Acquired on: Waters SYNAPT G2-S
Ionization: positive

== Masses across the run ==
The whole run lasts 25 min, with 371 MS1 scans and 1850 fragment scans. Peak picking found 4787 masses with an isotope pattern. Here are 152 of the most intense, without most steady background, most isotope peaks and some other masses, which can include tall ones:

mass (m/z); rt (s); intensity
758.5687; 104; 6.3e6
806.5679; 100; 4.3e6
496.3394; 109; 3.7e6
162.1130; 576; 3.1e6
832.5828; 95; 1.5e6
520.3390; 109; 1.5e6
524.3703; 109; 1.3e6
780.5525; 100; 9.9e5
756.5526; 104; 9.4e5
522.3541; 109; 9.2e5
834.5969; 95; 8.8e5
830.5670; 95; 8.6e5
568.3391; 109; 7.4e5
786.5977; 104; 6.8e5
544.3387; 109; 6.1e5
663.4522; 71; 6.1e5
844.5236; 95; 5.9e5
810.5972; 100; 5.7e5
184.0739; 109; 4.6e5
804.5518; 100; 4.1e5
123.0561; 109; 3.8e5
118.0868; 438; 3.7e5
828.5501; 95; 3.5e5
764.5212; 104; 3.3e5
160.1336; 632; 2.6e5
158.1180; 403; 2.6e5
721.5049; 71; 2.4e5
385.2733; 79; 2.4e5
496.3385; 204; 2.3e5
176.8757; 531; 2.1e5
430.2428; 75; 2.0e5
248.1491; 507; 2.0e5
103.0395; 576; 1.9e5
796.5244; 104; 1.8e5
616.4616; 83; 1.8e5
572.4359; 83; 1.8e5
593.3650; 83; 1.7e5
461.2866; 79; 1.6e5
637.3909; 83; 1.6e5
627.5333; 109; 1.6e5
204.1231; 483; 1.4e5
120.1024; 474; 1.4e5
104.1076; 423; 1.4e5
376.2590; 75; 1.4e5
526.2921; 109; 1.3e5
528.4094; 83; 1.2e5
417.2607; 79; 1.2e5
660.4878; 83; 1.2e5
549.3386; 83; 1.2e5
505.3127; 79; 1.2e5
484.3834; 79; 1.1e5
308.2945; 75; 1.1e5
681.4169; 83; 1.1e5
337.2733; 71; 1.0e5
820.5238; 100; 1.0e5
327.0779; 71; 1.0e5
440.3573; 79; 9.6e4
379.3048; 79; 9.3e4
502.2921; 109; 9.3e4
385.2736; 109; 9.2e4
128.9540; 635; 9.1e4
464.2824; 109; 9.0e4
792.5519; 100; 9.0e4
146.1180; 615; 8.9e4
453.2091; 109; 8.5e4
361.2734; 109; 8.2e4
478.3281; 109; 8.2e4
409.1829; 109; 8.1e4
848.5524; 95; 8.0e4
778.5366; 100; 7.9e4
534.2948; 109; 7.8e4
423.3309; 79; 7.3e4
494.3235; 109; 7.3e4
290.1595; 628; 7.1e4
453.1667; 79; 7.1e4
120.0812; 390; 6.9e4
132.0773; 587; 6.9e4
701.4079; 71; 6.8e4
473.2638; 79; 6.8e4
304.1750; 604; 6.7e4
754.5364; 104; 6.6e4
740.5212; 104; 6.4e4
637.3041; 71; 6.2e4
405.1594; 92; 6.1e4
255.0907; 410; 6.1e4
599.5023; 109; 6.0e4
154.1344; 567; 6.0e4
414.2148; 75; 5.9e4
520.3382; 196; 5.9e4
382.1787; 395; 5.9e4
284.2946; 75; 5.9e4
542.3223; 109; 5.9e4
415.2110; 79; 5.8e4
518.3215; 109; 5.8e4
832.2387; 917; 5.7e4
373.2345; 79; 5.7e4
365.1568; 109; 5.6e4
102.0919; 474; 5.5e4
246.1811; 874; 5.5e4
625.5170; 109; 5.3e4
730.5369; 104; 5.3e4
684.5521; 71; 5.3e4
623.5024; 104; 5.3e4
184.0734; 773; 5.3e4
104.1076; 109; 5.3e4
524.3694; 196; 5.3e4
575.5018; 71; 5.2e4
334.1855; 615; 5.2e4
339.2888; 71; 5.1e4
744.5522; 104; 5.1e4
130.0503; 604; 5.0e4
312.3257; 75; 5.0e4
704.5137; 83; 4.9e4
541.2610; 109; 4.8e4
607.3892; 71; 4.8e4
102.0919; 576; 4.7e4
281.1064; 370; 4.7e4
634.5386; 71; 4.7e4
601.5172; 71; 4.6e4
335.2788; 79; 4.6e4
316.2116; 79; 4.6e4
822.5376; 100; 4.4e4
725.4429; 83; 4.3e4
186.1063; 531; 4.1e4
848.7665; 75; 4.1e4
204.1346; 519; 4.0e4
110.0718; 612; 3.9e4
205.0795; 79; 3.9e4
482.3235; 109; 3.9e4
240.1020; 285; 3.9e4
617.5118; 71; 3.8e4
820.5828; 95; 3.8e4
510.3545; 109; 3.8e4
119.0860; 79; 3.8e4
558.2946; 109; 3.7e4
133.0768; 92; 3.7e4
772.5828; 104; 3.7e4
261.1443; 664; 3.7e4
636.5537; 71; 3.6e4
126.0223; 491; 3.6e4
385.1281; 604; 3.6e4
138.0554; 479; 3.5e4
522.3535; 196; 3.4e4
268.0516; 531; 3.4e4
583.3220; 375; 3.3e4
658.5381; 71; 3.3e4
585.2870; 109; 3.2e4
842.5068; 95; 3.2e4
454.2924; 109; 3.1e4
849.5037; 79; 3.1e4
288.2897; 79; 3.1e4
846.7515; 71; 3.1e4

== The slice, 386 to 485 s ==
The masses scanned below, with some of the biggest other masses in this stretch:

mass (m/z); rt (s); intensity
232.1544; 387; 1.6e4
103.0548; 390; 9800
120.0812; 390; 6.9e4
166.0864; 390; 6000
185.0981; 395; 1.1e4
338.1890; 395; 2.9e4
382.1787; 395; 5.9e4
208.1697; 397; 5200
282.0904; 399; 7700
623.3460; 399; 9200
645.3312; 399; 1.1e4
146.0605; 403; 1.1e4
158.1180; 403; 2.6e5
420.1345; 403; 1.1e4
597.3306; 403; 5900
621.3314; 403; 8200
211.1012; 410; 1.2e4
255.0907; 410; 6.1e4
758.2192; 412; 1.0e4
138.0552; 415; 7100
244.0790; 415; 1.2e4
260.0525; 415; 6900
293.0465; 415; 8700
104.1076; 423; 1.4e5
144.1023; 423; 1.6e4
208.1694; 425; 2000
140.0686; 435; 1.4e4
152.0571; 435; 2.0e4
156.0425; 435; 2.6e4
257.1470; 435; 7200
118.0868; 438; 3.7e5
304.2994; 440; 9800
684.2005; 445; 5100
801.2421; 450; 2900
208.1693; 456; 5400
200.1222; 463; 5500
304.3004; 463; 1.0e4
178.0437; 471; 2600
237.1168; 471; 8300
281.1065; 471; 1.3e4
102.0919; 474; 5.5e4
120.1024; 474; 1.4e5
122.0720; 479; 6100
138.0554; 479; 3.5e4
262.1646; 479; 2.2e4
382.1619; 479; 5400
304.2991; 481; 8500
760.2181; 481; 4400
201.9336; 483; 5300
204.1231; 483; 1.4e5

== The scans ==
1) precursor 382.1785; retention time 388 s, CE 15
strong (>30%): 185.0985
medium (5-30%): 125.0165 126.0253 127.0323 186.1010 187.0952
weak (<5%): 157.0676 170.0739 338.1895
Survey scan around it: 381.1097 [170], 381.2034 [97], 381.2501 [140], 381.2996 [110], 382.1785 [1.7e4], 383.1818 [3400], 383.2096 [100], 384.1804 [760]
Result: Ranked ion formulas (unconfirmed): C18H28N3O4S+, score 0.37.

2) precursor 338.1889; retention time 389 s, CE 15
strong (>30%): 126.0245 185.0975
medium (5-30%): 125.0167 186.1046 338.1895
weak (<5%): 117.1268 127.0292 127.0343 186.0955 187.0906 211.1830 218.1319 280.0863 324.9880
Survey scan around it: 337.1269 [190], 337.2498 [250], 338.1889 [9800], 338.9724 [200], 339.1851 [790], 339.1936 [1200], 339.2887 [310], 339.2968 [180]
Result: Ranked ion formulas (unconfirmed): C17H28N3O2S+, score 0.34.

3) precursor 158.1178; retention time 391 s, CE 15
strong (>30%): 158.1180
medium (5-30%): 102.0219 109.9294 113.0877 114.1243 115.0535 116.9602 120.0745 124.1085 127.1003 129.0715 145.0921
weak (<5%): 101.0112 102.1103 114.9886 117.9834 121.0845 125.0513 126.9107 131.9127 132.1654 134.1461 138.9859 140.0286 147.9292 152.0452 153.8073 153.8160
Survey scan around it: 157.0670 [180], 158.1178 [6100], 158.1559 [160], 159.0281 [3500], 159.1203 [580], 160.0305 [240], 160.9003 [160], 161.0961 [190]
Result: Best ion formula, uncertain: C8H16NO2+. A better scan would help confirm this.

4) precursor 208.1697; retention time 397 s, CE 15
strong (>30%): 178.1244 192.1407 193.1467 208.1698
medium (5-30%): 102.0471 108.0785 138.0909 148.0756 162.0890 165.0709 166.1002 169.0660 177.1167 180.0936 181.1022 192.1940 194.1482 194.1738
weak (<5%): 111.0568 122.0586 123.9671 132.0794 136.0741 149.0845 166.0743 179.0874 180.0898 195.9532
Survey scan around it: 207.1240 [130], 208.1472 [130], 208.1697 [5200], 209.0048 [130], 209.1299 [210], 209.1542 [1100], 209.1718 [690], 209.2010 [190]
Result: Best ion formula, uncertain: C13H22NO+. A better scan would help confirm this.

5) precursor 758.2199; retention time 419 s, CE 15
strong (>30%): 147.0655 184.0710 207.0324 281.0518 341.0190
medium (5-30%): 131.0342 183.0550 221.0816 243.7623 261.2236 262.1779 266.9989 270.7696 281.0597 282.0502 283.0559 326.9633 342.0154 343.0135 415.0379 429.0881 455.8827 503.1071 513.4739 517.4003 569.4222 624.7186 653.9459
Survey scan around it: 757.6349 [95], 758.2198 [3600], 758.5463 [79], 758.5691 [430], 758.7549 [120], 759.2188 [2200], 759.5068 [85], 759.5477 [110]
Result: Reads as siloxane background ion. A better scan would help confirm this. Estimated probability 0.93.

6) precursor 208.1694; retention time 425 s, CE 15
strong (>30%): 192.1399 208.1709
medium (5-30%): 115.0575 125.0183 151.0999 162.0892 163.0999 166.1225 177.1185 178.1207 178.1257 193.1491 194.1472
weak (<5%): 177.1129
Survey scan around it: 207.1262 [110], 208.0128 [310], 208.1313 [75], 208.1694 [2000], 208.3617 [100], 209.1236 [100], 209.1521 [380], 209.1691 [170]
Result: Ion formula C13H22NO+; adduct and structure open. A better scan would help confirm this.

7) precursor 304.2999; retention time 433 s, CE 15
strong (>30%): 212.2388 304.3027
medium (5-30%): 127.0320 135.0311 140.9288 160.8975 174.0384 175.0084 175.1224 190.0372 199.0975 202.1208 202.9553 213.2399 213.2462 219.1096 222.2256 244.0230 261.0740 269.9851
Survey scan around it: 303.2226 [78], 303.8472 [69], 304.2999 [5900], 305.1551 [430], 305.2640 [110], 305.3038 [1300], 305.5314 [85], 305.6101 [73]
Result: [M]+ of C21H38N; a weak lead is Benzododecinium, CCCCCCCCCCCC[N+](C)(C)Cc1ccccc1 or something close to it.

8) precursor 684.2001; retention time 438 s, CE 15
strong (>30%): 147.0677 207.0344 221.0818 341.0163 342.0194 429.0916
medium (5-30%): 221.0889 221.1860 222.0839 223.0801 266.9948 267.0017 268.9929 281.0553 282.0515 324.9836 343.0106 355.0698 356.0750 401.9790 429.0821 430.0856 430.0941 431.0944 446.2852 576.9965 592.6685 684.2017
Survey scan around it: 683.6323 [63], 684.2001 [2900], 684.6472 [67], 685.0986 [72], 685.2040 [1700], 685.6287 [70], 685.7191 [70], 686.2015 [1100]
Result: Reads as siloxane background ion. Estimated probability 0.95.

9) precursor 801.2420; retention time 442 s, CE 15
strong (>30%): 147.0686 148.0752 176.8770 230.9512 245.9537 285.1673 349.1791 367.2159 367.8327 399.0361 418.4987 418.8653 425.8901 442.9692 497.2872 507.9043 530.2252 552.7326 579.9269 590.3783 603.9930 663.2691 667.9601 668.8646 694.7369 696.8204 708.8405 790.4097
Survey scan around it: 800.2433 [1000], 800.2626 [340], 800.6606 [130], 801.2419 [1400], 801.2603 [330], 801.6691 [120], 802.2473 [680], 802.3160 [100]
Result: Best ion formula, uncertain: C35H45O21+. Much of the strong signal is not assigned to this ion.

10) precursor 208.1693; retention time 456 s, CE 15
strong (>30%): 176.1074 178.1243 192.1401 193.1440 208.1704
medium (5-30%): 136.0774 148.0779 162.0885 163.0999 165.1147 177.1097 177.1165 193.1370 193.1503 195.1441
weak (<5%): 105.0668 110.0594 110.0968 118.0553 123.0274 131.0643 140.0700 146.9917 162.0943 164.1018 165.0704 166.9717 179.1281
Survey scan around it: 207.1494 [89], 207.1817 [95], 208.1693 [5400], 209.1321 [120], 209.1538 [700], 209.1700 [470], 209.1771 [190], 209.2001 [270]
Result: Best ion formula, uncertain: C13H22NO+. A better scan would help confirm this.

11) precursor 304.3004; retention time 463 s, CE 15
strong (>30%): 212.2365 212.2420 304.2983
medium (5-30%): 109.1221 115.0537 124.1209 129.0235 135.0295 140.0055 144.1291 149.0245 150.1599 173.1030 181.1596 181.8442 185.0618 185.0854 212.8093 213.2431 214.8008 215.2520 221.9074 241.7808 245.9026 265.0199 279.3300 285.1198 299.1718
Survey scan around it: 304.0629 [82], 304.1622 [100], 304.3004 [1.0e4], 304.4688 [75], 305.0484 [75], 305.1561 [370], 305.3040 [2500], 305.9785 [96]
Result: Ion formula C21H38N+; adduct and structure open. A better scan would help confirm this. Much of the strong signal is not assigned to this ion.

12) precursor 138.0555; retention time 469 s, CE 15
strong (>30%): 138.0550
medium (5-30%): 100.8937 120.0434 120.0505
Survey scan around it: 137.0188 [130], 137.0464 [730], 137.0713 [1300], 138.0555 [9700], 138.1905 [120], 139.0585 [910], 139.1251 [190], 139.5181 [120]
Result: Ion formula C7H8NO2+; adduct and structure open. A better scan would help confirm this.

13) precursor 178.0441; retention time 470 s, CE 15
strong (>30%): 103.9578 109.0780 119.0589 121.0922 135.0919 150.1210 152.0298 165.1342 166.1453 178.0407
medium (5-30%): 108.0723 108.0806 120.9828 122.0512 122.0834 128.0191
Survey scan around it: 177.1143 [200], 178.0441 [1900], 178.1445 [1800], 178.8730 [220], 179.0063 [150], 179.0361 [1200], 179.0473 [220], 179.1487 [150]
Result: No annotation. The spectrum may be mixed.

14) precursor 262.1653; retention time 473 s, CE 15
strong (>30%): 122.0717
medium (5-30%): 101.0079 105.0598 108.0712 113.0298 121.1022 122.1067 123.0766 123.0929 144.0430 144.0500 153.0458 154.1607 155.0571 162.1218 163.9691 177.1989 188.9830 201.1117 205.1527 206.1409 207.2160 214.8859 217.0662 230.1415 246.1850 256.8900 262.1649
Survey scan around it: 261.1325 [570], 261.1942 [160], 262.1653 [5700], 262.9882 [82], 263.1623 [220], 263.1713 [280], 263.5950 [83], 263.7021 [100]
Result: Losses from the precursor: CH4O to 230.1415. Low-mass fragments fit 123.0929 C7H11N2+, 121.1022 C9H13+.

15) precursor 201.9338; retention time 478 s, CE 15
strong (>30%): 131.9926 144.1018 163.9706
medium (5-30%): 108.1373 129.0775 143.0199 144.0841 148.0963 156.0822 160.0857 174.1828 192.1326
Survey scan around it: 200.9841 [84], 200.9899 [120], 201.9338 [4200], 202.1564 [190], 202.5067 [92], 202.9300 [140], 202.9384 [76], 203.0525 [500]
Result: Unknown.

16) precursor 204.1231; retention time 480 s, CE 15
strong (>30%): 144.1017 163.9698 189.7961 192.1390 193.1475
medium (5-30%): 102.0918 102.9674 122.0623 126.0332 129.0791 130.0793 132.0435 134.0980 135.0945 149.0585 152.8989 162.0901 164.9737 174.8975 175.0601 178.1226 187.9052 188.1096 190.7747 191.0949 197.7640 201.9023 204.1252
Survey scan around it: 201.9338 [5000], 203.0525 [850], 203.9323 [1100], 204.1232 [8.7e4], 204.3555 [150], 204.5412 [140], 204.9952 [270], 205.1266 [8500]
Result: Best ion formula, uncertain: C9H18NO4+. A better scan would help confirm this. Much of the strong signal is not assigned to this ion.

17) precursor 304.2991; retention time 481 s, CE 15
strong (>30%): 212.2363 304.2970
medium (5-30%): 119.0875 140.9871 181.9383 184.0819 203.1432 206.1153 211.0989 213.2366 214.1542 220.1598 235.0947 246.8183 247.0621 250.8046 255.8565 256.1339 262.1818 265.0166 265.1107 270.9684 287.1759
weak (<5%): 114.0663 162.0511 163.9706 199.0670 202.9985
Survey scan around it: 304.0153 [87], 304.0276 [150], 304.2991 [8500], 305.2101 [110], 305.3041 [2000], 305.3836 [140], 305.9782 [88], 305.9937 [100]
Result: [M]+ of C21H38N; a weak lead is Benzododecinium, CCCCCCCCCCCC[N+](C)(C)Cc1ccccc1 or something close to it. Estimated probability 0.57.
Peak assignments: 304.2970: C21H38N+ precursor | 212.2363: C14H30N+

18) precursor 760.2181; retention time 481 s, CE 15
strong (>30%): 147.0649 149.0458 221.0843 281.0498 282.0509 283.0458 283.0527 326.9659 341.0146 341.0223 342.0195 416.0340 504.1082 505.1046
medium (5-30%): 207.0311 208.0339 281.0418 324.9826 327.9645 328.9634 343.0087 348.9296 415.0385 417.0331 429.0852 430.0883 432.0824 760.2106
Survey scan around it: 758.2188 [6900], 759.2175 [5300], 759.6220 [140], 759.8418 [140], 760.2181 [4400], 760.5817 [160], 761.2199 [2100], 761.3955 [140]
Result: Reads as siloxane background ion. Estimated probability 0.95.

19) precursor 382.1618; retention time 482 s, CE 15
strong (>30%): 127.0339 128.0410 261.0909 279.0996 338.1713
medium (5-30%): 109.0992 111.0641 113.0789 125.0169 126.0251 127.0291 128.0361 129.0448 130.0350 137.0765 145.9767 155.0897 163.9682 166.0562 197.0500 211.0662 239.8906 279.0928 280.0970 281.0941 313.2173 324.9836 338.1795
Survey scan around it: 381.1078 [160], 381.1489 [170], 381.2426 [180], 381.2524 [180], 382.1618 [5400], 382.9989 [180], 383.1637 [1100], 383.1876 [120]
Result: Low-mass fragments fit 129.0448 C8H5N2+.

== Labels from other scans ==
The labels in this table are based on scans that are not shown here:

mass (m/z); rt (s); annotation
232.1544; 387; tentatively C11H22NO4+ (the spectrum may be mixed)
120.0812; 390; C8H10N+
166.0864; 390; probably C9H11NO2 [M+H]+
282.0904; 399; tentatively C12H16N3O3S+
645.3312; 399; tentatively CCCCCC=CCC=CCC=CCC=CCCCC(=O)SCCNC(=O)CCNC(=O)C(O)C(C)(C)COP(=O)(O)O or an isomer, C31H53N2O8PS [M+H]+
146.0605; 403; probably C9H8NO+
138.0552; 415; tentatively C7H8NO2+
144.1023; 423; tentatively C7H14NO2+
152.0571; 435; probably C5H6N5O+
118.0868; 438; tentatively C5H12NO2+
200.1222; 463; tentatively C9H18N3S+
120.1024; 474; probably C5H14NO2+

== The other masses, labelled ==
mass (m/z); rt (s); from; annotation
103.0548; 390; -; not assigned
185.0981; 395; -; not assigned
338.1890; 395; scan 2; not assigned
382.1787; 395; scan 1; not assigned
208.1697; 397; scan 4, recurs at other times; tentatively C13H22NO+ (perhaps background, or a peak's tail)
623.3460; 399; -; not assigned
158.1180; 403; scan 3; tentatively C8H16NO2+
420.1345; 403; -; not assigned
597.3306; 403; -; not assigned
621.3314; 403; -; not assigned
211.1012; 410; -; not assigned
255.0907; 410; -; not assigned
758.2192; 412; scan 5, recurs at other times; probably a siloxane background ion (perhaps background, or a peak's tail)
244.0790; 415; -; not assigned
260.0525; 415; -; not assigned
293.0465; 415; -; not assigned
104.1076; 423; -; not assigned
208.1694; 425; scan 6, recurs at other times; probably C13H22NO+ (perhaps background, or a peak's tail)
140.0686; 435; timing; probably [M+Na]+ of the molecule that gives 118.0868 (tentatively C5H11NO2)
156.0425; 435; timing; probably [M+K]+ of the molecule that gives 118.0868 (tentatively C5H11NO2)
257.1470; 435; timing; probably [2M+Na]+ of the molecule that gives 118.0868 (tentatively C5H11NO2)
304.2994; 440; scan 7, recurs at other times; tentatively Benzododecinium or an isomer, C21H38N [M]+, usually a lab contaminant (perhaps background, or a peak's tail)
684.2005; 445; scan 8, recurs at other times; probably a siloxane background ion (perhaps background, or a peak's tail)
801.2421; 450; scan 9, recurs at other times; tentatively C35H45O21+ (the spectrum may be mixed) (perhaps background, or a peak's tail)
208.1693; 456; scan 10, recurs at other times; tentatively C13H22NO+ (perhaps background, or a peak's tail)
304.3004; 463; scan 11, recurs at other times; probably C21H38N+ (the spectrum may be mixed) (perhaps background, or a peak's tail)
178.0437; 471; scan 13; not assigned
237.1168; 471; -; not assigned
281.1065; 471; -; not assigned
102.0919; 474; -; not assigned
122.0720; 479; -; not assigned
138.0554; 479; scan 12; probably C7H8NO2+
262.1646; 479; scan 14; not assigned
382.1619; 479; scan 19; not assigned
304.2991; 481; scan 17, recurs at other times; tentatively Benzododecinium or an isomer, C21H38N [M]+, usually a lab contaminant (perhaps background, or a peak's tail)
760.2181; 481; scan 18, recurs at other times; probably a siloxane background ion (perhaps background, or a peak's tail)
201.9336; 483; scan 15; not assigned
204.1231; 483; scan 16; tentatively C9H18NO4+ (the spectrum may be mixed)

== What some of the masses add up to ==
- At 438 s, 4 masses probably come from one molecule, C5H11NO2: 118.0868 [M+H]+, 140.0686 [M+Na]+, 156.0425 [M+K]+ and 257.1470 [2M+Na]+.